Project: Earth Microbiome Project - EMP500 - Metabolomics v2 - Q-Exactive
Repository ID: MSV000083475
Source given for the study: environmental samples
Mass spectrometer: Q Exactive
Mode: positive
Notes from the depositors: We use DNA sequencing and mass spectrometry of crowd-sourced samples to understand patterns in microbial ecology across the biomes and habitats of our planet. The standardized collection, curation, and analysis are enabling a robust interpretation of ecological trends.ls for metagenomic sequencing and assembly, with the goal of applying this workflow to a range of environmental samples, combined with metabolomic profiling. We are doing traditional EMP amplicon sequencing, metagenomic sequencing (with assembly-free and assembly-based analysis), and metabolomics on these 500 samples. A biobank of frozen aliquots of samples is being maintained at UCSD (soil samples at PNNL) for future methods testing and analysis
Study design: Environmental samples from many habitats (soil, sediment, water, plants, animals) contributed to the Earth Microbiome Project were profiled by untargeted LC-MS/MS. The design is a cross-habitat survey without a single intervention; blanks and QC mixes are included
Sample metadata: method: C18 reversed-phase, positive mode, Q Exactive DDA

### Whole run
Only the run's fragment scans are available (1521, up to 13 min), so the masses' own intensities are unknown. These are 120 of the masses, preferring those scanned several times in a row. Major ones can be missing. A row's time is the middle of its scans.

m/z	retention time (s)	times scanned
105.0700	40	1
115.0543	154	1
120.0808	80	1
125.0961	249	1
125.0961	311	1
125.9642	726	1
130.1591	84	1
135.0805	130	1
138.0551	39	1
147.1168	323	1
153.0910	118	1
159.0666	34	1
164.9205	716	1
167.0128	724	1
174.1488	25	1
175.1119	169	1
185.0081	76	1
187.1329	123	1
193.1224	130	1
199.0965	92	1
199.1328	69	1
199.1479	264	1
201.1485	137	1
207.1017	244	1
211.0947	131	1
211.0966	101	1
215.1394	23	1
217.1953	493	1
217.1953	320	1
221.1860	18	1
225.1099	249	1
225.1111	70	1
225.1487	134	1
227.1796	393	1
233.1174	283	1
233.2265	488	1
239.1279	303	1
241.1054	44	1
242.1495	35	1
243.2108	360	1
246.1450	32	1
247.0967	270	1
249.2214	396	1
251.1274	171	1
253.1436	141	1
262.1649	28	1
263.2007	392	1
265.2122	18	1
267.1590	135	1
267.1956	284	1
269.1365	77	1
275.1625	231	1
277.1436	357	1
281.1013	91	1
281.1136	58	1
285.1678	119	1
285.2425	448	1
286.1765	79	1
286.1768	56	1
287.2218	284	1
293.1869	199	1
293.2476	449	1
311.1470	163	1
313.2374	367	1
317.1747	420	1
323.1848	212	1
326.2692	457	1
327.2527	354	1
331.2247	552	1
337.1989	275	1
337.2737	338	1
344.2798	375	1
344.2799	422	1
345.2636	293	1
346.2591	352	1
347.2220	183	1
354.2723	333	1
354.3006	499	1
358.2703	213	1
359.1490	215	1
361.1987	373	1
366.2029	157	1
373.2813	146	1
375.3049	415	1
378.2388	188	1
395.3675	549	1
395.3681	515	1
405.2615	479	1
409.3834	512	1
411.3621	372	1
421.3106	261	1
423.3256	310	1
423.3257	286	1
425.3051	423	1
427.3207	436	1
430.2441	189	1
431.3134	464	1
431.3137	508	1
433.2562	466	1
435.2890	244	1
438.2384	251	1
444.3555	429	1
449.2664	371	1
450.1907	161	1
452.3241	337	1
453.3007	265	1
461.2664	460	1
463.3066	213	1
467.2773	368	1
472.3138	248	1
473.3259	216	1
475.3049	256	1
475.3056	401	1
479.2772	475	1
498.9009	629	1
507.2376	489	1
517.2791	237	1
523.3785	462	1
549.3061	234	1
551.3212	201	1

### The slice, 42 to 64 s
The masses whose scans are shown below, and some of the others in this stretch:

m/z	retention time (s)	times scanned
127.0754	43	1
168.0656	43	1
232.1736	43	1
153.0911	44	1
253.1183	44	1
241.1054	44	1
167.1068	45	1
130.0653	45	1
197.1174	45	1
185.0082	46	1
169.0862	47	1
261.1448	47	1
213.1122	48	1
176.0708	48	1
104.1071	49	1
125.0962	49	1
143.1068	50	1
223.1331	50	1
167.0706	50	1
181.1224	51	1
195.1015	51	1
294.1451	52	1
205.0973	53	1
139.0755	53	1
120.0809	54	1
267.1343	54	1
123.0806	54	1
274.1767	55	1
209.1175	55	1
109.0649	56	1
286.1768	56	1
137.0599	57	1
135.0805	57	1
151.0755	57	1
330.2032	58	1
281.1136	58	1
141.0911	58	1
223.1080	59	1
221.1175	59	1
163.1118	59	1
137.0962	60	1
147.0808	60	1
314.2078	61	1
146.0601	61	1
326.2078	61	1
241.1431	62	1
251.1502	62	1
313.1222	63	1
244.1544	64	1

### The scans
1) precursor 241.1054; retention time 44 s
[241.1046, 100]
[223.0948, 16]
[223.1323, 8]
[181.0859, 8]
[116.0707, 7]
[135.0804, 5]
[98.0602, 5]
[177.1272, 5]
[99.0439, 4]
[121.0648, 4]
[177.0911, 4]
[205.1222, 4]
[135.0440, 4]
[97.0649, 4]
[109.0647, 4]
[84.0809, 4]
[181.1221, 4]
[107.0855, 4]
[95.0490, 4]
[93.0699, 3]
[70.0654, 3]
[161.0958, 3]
Neutral losses: H2O to 223.0948. Fragments with one fitting formula: 161.0958 C11H13O+, 135.0804 C9H11O+, 121.0648 C8H9O+, 116.0707 C5H10NO2+, 109.0647 C7H9O+, 107.0855 C8H11+, 99.0439 C5H7O2+, 98.0602 C5H8NO+, 97.0649 C6H9O+, 95.0490 C6H7O+, 93.0699 C7H9+, 84.0809 C5H10N+, 70.0654 C4H8N+. Commonly read as 84.0809 (lysine or pipecolate immonium), 70.0654 (proline immonium), though other structures fit.

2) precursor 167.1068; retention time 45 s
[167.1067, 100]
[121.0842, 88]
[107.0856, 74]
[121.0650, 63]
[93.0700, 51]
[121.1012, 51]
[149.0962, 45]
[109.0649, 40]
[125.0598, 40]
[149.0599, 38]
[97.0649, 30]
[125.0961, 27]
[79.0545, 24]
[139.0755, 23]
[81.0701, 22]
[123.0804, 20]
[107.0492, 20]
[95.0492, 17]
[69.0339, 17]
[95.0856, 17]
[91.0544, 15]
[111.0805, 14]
Neutral losses: H2O to 149.0962, C3H6 to 125.0598, C2H6O to 121.0650, C2H4O2 to 107.0856. Fragments with one fitting formula: 149.0962 C10H13O+, 139.0755 C8H11O2+, 125.0961 C8H13O+, 125.0598 C7H9O2+, 123.0804 C8H11O+, 121.0650 C8H9O+, 111.0805 C7H11O+, 109.0649 C7H9O+, 107.0856 C8H11+, 107.0492 C7H7O+, 97.0649 C6H9O+, 95.0856 C7H11+, 95.0492 C6H7O+, 93.0700 C7H9+, 91.0544 C7H7+, 81.0701 C6H9+, 79.0545 C6H7+, 69.0339 C4H5O+. Commonly read as 91.0544 (benzyl or tropylium), though other structures fit.

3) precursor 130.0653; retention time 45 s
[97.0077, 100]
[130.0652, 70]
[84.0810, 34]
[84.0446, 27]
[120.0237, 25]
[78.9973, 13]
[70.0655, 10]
Composition C9H8N+; not identified further. Much of the strong signal is not assigned to this ion.

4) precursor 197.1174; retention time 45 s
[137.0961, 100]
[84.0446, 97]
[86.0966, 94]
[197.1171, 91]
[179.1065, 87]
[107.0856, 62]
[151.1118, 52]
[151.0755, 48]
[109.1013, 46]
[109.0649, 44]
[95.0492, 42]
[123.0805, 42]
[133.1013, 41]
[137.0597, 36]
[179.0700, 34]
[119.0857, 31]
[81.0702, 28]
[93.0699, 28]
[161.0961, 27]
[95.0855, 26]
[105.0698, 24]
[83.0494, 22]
Neutral losses: H2O to 179.1065, CH2O2 to 151.1118, C2H6O to 151.0755, C2H4O2 to 137.0961. Fragments with one fitting formula: 151.1118 C10H15O+, 151.0755 C9H11O2+, 137.0961 C9H13O+, 137.0597 C8H9O2+, 123.0805 C8H11O+, 119.0857 C9H11+, 109.1013 C8H13+, 109.0649 C7H9O+, 107.0856 C8H11+, 105.0698 C8H9+, 95.0855 C7H11+, 95.0492 C6H7O+, 93.0699 C7H9+, 86.0966 C5H12N+, 83.0494 C5H7O+, 81.0702 C6H9+. Commonly read as 86.0966 (leucine or isoleucine immonium), though other structures fit.

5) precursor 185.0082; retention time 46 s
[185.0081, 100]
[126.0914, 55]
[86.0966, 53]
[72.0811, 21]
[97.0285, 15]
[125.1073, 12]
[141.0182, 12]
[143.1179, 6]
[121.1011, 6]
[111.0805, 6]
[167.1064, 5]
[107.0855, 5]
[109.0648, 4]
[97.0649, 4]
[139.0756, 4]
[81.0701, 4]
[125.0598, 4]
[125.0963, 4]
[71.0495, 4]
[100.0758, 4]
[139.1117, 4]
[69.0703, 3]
Neutral losses: CO2 to 141.0182. Fragments with one fitting formula: 141.0182 C6H5O4+, 97.0285 C5H5O2+.

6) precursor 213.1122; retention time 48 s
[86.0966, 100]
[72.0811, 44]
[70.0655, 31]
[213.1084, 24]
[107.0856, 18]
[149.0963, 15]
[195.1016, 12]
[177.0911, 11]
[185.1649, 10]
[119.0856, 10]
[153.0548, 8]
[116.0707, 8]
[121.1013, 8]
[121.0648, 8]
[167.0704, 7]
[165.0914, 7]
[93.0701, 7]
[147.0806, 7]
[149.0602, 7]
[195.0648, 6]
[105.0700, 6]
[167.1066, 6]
Neutral losses: H2O to 195.1016, 2 H2O to 177.0911, CH2O2 + H2O to 149.0963. Fragments with one fitting formula: 167.1066 C10H15O2+, 167.0704 C9H11O3+, 165.0914 C10H13O2+, 153.0548 C8H9O3+, 149.0963 C10H13O+, 121.0648 C8H9O+, 119.0856 C9H11+, 107.0856 C8H11+, 105.0700 C8H9+, 93.0701 C7H9+, 72.0811 C4H10N+, 70.0655 C4H8N+. Commonly read as 70.0655 (proline immonium), though other structures fit.

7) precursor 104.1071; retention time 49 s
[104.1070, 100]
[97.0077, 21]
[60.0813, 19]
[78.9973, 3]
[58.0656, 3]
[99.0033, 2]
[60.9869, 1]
Composition C5H14NO+; not identified further.

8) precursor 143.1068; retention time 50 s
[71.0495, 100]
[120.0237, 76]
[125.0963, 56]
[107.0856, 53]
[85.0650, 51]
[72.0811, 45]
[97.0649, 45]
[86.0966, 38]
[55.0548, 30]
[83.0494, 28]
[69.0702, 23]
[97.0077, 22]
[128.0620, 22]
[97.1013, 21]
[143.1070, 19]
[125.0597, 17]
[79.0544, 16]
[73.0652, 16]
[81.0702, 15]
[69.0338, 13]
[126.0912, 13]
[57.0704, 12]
Neutral losses: H2O to 125.0963, 2 H2O to 107.0856, CH2O2 to 97.1013, C2H6O to 97.0649. Fragments with one fitting formula: 125.0963 C8H13O+, 97.1013 C7H13+, 97.0649 C6H9O+, 86.0966 C5H12N+, 85.0650 C5H9O+, 83.0494 C5H7O+, 81.0702 C6H9+, 73.0652 C4H9O+, 72.0811 C4H10N+, 71.0495 C4H7O+, 69.0702 C5H9+, 69.0338 C4H5O+. Commonly read as 86.0966 (leucine or isoleucine immonium), though other structures fit.

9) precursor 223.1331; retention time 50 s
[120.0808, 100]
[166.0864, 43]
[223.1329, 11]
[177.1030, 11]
Fragments with one fitting formula: 166.0864 C9H12NO2+.

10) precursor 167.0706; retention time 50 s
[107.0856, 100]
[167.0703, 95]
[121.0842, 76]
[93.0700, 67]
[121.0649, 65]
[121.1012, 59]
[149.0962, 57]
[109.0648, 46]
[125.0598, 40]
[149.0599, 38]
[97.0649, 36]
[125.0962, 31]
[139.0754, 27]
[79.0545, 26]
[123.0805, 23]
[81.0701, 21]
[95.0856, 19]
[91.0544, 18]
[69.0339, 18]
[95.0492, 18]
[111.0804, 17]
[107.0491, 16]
Neutral losses: H2O to 149.0599, C2H2O to 125.0598, CH2O2 to 121.0649, C2H2O3 to 93.0700. Fragments with one fitting formula: 139.0754 C8H11O2+, 125.0598 C7H9O2+, 123.0805 C8H11O+, 121.0649 C8H9O+, 111.0804 C7H11O+, 109.0648 C7H9O+, 107.0856 C8H11+, 107.0491 C7H7O+, 97.0649 C6H9O+, 95.0856 C7H11+, 95.0492 C6H7O+, 93.0700 C7H9+, 91.0544 C7H7+, 81.0701 C6H9+, 79.0545 C6H7+, 69.0339 C4H5O+. Commonly read as 91.0544 (benzyl or tropylium), though other structures fit.

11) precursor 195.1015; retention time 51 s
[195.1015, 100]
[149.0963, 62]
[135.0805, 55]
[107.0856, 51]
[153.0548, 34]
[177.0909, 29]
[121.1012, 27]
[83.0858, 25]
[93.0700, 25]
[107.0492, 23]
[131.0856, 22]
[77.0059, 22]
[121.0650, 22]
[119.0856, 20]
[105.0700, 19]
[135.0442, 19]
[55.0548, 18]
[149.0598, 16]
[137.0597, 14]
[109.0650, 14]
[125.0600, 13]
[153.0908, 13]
Neutral losses: H2O to 177.0909, C3H6 to 153.0548, CH2O2 to 149.0963, C2H4O2 to 135.0805. Fragments with one fitting formula: 153.0548 C8H9O3+, 149.0963 C10H13O+, 137.0597 C8H9O2+, 135.0805 C9H11O+, 125.0600 C7H9O2+, 121.0650 C8H9O+, 119.0856 C9H11+, 109.0650 C7H9O+, 107.0856 C8H11+, 107.0492 C7H7O+, 105.0700 C8H9+, 93.0700 C7H9+, 83.0858 C6H11+.

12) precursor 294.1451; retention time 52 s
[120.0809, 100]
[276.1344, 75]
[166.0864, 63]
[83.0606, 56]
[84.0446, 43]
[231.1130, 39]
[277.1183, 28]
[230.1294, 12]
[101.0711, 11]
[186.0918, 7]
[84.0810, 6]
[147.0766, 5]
[M+H]+ of C14H19N3O4; a weak lead is Gln-Phe, NC(=O)CCC(N)C(=O)NC(Cc1ccccc1)C(=O)O or something close to it. (p = 0.69).
Peak formulas, by exact mass: 277.1183 C14H17N2O4+ loss of NH3; 276.1344 C14H18N3O3+ loss of H2O; 231.1130 C13H15N2O2+ loss of CH5NO2; 230.1294 C13H16N3O+ loss of CH2O2 + H2O; 186.0918 C12H12NO+; 166.0864 C9H12NO2+; 147.0766 C5H11N2O3+; 120.0809 C8H10N+; 101.0711 C4H9N2O+; 84.0810 C5H10N+; 84.0446 C4H6NO+; 83.0606 C4H7N2+

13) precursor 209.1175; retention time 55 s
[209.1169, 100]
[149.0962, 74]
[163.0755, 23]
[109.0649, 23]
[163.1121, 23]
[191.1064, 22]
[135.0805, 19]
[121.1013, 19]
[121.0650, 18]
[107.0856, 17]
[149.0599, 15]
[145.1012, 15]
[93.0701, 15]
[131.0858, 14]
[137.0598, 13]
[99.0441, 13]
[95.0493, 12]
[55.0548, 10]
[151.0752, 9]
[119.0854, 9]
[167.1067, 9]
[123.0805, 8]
[M+H-H2O]+ of C12H18O4; a weak lead is 12-hydroxyjasmonic acid, O=C(O)CC1CCC(=O)C1CC=CCCO or something close to it. (p = 0.61).
Structure candidates for C12H18O4 [M+H-H2O]+, most likely first: 12-hydroxyjasmonic acid, O=C(O)CC1CCC(=O)C1CC=CCCO, p=0.11; 4'-hydroxyjasmonic acid, CC(O)C=CCC1C(=O)CCC1CC(=O)O, p=0.06; not listed, p=0.83
Peak formulas, by exact mass: 209.1169 precursor; 191.1064 C12H15O2+ loss of H2O; 167.1067 C10H15O2+ loss of C2H2O; 163.1121 C11H15O+ loss of CH2O2; 163.0755 C10H11O2+ loss of C2H6O; 151.0752 C9H11O2+ loss of C3H6O; 149.0962 C10H13O+ loss of C2H4O2; 149.0599 C9H9O2+ loss of C3H8O; 137.0598 C8H9O2+ loss of C4H8O; 135.0805 C9H11O+ loss of C3H6O2; 123.0805 C8H11O+ loss of C4H6O2; 121.0650 C8H9O+ loss of C4H8O2; 119.0854 C9H11+ loss of C3H6O3; 109.0649 C7H9O+; 107.0856 C8H11+; 99.0441 C5H7O2+; 95.0493 C6H7O+; 93.0701 C7H9+; 55.0548 C4H7+

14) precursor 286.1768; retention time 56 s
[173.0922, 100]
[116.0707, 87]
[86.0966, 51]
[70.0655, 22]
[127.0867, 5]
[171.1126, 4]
Fragments with one fitting formula: 173.0922 C7H13N2O3+, 116.0707 C5H10NO2+, 86.0966 C5H12N+, 70.0655 C4H8N+. Commonly read as 86.0966 (leucine or isoleucine immonium), 70.0655 (proline immonium), though other structures fit. Ranked ion formulas (unconfirmed): C13H24N3O4+ 0.14. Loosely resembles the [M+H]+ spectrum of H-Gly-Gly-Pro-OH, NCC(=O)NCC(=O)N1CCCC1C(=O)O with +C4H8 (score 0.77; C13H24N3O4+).

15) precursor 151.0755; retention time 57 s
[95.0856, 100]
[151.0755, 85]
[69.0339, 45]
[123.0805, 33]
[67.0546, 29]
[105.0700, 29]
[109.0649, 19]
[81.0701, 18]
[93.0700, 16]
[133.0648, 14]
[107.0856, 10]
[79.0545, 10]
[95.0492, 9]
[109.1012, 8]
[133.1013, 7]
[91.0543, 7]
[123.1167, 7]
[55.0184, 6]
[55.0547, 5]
Composition C9H11O2+; not identified further. (p = 1.00).
Structure candidates for C9H10O2 [M+H]+, most likely first: 2-Ethyl-4-(2-furanyl)-2-propenal, CCC(C=O)=Cc1ccco1, p=0.12; 2-methyl-3-(3-methylfuran-2-yl)prop-2-enal, CC(C=O)=Cc1occc1C, p=0.06; not listed, p=0.82
Peak formulas, by exact mass: 151.0755 precursor; 133.0648 C9H9O+ loss of H2O; 123.0805 C8H11O+ loss of CO; 109.0649 C7H9O+ loss of C2H2O; 107.0856 C8H11+ loss of CO2; 105.0700 C8H9+ loss of CH2O2; 95.0856 C7H11+ loss of C2O2; 95.0492 C6H7O+ loss of C3H4O; 93.0700 C7H9+ loss of C2H2O2; 91.0543 C7H7+ loss of C2H4O2; 81.0701 C6H9+ loss of C3H2O2; 79.0545 C6H7+ loss of C3H4O2; 69.0339 C4H5O+ loss of C5H6O; 67.0546 C5H7+ loss of C4H4O2; 55.0547 C4H7+ loss of C5H4O2; 55.0184 C3H3O+ loss of C6H8O

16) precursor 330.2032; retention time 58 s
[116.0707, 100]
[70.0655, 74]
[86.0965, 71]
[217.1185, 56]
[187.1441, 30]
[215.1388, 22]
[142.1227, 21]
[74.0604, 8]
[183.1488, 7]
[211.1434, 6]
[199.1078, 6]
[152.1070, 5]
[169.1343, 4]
[M+H]+ of C15H27N3O5; a weak lead is Ile-Thr-Pro, CCC(C)C(N)C(=O)NC(C(=O)N1CCCC1C(=O)O)C(C)O or something close to it. (p = 0.53). Likely class: Carboxylic acids and derivatives.
Structure candidates for C15H27N3O5 [M+H]+, most likely first: Ile-Thr-Pro, CCC(C)C(N)C(=O)NC(C(=O)N1CCCC1C(=O)O)C(C)O, p=0.25; Leu-Thr-Pro, CC(C)CC(N)C(=O)NC(C(=O)N1CCCC1C(=O)O)C(C)O, p=0.13; not listed, p=0.62
Peak formulas, by exact mass: 217.1185 C9H17N2O4+; 215.1388 C10H19N2O3+; 211.1434 C11H19N2O2+; 199.1078 C9H15N2O3+; 187.1441 C9H19N2O2+; 183.1488 C10H19N2O+; 169.1343 C9H17N2O+; 152.1070 C9H14NO+; 142.1227 C8H16NO+; 116.0707 C5H10NO2+; 86.0965 C5H12N+; 74.0604 C3H8NO+; 70.0655 C4H8N+

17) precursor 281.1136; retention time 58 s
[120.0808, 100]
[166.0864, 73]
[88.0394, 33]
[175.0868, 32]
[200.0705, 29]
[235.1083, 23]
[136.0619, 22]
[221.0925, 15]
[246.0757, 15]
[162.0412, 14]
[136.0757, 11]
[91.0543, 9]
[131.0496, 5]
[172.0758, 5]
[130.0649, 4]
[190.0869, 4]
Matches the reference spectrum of Asp-Phe. Formula C13H16N2O5, ion [M+H]+, structure C(=O)(NC(Cc1ccccc1)C(=O)O)C(N)CC(=O)O.
Peak formulas, by exact mass: 246.0757 C13H12NO4+ loss of H2O + NH3; 235.1083 C12H15N2O3+ loss of CH2O2; 221.0925 C11H13N2O3+ from *C(N)C(=O)NC(Cc1ccccc1)C(=O)O; 200.0705 C12H10NO2+; 190.0869 C11H12NO2+ loss of C2H5NO3; 175.0868 C10H11N2O+; 172.0758 C11H10NO+; 166.0864 C9H12NO2+ from *NC(Cc1ccccc1)C(=O)O; 131.0496 C9H7O+; 130.0649 C9H8N+; 120.0808 C8H10N+ phenylalanine immonium; 91.0543 C7H7+ benzyl/tropylium; 88.0394 C3H6NO2+

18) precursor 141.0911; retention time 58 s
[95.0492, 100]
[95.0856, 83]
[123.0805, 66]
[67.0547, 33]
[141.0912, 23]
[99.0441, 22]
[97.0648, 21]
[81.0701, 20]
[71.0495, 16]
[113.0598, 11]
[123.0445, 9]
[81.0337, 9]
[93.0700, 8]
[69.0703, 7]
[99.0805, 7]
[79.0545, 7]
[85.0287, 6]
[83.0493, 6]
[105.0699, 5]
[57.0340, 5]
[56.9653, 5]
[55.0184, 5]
Composition C8H13O2+; not identified further. (p = 1.00).
Structure candidates, most likely first: 3-(oxan-2-yl)propanoic acid, O=C(O)CCC1CCCCO1 as [M+H-H2O]+, p=0.21; Dimedone, CC1(C)CC(=O)CC(=O)C1 as [M+H]+, p=0.10; 5-(1-hydroxy-2-methylpropyl)oxolan-2-one, CC(C)C(O)C1CCC(=O)O1 as [M+H-H2O]+, p=0.06; not listed, p=0.63
Peak formulas, by exact mass: 141.0912 precursor; 123.0805 C8H11O+ loss of H2O; 113.0598 C6H9O2+ loss of C2H4; 105.0699 C8H9+ loss of 2 H2O; 99.0805 C6H11O+ loss of C2H2O; 99.0441 C5H7O2+ loss of C3H6; 97.0648 C6H9O+ loss of C2H4O; 95.0856 C7H11+ loss of CH2O2; 95.0492 C6H7O+ loss of C2H6O; 93.0700 C7H9+ loss of CH4O2; 85.0287 C4H5O2+ loss of C4H8; 83.0493 C5H7O+ loss of C3H6O; 81.0701 C6H9+ loss of C2H4O2; 81.0337 C5H5O+ loss of C3H8O; 79.0545 C6H7+ loss of C2H6O2; 71.0495 C4H7O+ loss of C4H6O; 69.0703 C5H9+ loss of C3H4O2; 67.0547 C5H7+ loss of C3H6O2; 57.0340 C3H5O+ loss of C5H8O; 55.0184 C3H3O+ loss of C5H10O

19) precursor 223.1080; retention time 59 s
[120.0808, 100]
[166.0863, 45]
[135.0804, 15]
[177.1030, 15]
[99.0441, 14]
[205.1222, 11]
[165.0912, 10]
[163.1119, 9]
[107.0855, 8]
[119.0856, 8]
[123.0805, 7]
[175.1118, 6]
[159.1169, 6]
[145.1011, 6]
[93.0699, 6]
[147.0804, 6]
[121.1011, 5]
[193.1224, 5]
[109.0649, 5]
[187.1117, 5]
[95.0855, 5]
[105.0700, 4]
[M+H]+ of C11H14N2O3; probably Glycyl-phenylalanine, NCC(=O)NC(Cc1ccccc1)C(=O)O or a near isomer. (p = 0.82).
Peak formulas, by exact mass: 177.1030 C10H13N2O+ loss of CH2O2; 166.0863 C9H12NO2+ loss of C2H3NO; 165.0912 C10H13O2+ loss of CH2N2O; 147.0804 C10H11O+ loss of CH4N2O2; 135.0804 C9H11O+ loss of C2H4N2O2; 123.0805 C8H11O+; 120.0808 C8H10N+; 119.0856 C9H11+; 109.0649 C7H9O+; 107.0855 C8H11+; 105.0700 C8H9+; 99.0441 C5H7O2+; 95.0855 C7H11+; 93.0699 C7H9+

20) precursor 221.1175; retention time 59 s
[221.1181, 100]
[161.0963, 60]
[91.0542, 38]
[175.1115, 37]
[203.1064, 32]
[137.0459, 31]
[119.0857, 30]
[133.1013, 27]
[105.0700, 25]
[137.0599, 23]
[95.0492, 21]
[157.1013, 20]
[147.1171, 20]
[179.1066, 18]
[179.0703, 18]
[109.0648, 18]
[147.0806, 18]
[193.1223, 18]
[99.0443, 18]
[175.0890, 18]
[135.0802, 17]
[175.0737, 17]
The ion is best explained as C13H17O3+.
Peak formulas, by exact mass: 221.1181 precursor; 203.1064 C13H15O2+ loss of H2O; 193.1223 C12H17O2+ loss of CO; 179.1066 C11H15O2+ loss of C2H2O; 179.0703 C10H11O3+ loss of C3H6; 175.1115 C12H15O+ loss of CH2O2; 161.0963 C11H13O+ loss of C2H4O2; 157.1013 C12H13+ loss of CH2O2 + H2O; 147.0806 C10H11O+ loss of C3H6O2; 137.0599 C8H9O2+ loss of C5H8O; 135.0802 C9H11O+ loss of C4H6O2; 119.0857 C9H11+; 109.0648 C7H9O+; 105.0700 C8H9+; 99.0443 C5H7O2+; 95.0492 C6H7O+; 91.0542 C7H7+

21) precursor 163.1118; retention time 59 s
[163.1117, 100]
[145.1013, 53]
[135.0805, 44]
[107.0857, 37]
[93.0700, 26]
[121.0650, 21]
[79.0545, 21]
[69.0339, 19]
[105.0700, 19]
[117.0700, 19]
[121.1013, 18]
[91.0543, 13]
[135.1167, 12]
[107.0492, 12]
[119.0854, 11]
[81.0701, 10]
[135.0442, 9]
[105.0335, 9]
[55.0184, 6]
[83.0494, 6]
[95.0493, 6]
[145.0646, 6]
Composition C11H15O+; not identified further. (p = 1.00).
Peak formulas, by exact mass: 163.1117 precursor; 135.0805 C9H11O+ loss of C2H4; 121.0650 C8H9O+ loss of C3H6; 119.0854 C9H11+ loss of C2H4O; 117.0700 C9H9+ loss of C2H6O; 107.0857 C8H11+ loss of C3H4O; 107.0492 C7H7O+ loss of C4H8; 105.0700 C8H9+ loss of C3H6O; 105.0335 C7H5O+ loss of C4H10; 95.0493 C6H7O+ loss of C5H8; 93.0700 C7H9+ loss of C4H6O; 91.0543 C7H7+ loss of C4H8O; 83.0494 C5H7O+ loss of C6H8; 81.0701 C6H9+ loss of C5H6O; 79.0545 C6H7+ loss of C5H8O; 69.0339 C4H5O+ loss of C7H10; 55.0184 C3H3O+

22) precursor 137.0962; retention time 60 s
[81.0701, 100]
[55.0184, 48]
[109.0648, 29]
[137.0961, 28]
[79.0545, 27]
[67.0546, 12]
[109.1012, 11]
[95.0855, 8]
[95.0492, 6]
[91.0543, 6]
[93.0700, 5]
Composition C9H13O+; not identified further. (p = 1.00).
Peak formulas, by exact mass: 137.0961 precursor; 109.1012 C8H13+ loss of CO; 109.0648 C7H9O+ loss of C2H4; 95.0855 C7H11+ loss of C2H2O; 95.0492 C6H7O+ loss of C3H6; 93.0700 C7H9+ loss of C2H4O; 91.0543 C7H7+ loss of C2H6O; 81.0701 C6H9+ loss of C3H4O; 79.0545 C6H7+ loss of C3H6O; 67.0546 C5H7+ loss of C4H6O; 55.0184 C3H3O+ loss of C6H10

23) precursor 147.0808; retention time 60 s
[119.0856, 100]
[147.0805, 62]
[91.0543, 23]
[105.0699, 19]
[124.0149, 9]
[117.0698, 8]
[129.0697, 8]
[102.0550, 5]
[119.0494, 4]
Composition C10H11O+; not identified further. (p = 1.00).
Peak formulas, by exact mass: 147.0805 precursor; 129.0697 C10H9+ loss of H2O; 119.0856 C9H11+ loss of CO; 119.0494 C8H7O+ loss of C2H4; 117.0698 C9H9+ loss of CH2O; 105.0699 C8H9+ loss of C2H2O; 91.0543 C7H7+ loss of C3H4O

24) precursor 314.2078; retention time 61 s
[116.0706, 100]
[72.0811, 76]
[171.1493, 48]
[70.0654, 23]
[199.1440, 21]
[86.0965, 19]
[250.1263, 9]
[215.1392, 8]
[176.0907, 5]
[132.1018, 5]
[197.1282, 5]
[M+H]+ of C15H27N3O4; a weak lead is Val-Val-Pro, CC(C)C(N)C(=O)NC(C(=O)N1CCCC1C(=O)O)C(C)C or something close to it. (p = 0.60).
Peak formulas, by exact mass: 215.1392 C10H19N2O3+ loss of C5H9NO; 199.1440 C10H19N2O2+; 197.1282 C10H17N2O2+; 171.1493 C9H19N2O+; 132.1018 C6H14NO2+; 116.0706 C5H10NO2+; 86.0965 C5H12N+; 72.0811 C4H10N+; 70.0654 C4H8N+

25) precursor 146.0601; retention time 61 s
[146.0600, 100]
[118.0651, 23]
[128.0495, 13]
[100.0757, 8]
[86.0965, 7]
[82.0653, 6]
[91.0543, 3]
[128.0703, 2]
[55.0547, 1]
Composition C9H8NO+; not identified further. (p = 1.00).
Peak formulas, by exact mass: 146.0600 precursor; 128.0495 C9H6N+ loss of H2O; 118.0651 C8H8N+ loss of CO; 91.0543 C7H7+ loss of C2HNO

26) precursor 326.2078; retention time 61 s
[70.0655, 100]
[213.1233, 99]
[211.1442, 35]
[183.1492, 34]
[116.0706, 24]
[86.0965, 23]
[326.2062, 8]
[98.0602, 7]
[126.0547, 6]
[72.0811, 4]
[M+H]+ of C16H27N3O4; a weak lead is Ile-Pro-Pro, CCC(C)C(N)C(=O)N1CCCC1C(=O)N1CCCC1C(=O)O or something close to it. (p = 0.57).
Peak formulas, by exact mass: 326.2062 precursor; 213.1233 C10H17N2O3+; 211.1442 C11H19N2O2+; 183.1492 C10H19N2O+; 126.0547 C6H8NO2+; 116.0706 C5H10NO2+; 98.0602 C5H8NO+; 86.0965 C5H12N+; 72.0811 C4H10N+; 70.0655 C4H8N+

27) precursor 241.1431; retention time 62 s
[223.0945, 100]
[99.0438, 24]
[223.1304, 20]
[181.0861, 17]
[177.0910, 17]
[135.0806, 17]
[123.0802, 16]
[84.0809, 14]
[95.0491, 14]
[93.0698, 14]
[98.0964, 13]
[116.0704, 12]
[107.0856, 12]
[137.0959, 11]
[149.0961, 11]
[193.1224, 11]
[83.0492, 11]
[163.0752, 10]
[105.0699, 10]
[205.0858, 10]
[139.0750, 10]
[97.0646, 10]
Fragments with one fitting formula: 149.0961 C10H13O+, 137.0959 C9H13O+, 135.0806 C9H11O+, 123.0802 C8H11O+, 107.0856 C8H11+, 105.0699 C8H9+, 99.0438 C5H7O2+, 98.0964 C6H12N+, 97.0646 C6H9O+, 95.0491 C6H7O+, 93.0698 C7H9+, 84.0809 C5H10N+, 83.0492 C5H7O+.

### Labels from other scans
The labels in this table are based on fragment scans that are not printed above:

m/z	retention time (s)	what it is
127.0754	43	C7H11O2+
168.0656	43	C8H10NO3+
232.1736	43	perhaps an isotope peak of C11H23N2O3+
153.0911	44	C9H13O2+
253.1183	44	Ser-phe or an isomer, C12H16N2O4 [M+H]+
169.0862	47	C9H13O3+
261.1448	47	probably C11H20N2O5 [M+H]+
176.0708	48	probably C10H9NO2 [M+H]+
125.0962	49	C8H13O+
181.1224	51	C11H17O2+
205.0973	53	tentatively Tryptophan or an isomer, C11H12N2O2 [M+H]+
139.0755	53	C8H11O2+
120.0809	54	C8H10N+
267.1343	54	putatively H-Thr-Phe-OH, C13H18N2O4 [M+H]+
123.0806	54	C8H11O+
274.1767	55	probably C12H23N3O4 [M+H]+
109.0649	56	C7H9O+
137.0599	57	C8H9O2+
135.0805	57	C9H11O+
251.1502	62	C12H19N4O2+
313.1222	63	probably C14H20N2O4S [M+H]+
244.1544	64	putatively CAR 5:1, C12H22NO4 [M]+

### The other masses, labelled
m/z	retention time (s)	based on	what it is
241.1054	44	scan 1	unassigned
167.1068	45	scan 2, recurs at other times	unassigned (perhaps background, or a peak's tail)
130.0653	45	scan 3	probably C9H8N+ (the spectrum may be mixed)
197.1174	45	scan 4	unassigned
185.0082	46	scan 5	unassigned
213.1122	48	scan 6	unassigned
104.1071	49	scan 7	probably C5H14NO+
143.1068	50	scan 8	unassigned
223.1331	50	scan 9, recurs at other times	unassigned (perhaps background, or a peak's tail)
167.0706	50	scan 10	unassigned
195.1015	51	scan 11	unassigned
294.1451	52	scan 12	tentatively Gln-Phe or an isomer, C14H19N3O4 [M+H]+
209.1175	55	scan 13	tentatively 12-hydroxyjasmonic acid or an isomer, C12H18O4 [M+H-H2O]+
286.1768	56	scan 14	unassigned
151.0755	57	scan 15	C9H11O2+
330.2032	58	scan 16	tentatively Ile-Thr-Pro or an isomer, C15H27N3O5 [M+H]+
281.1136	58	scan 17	putatively Asp-Phe, C13H16N2O5 [M+H]+
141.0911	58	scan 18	C8H13O2+
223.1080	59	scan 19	likely Glycyl-phenylalanine or an isomer, C11H14N2O3 [M+H]+
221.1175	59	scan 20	C13H17O3+
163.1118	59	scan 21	C11H15O+
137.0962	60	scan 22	C9H13O+
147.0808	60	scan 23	C10H11O+
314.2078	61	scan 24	tentatively Val-Val-Pro or an isomer, C15H27N3O4 [M+H]+
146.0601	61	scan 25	C9H8NO+
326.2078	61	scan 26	tentatively Ile-Pro-Pro or an isomer, C16H27N3O4 [M+H]+
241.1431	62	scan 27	unassigned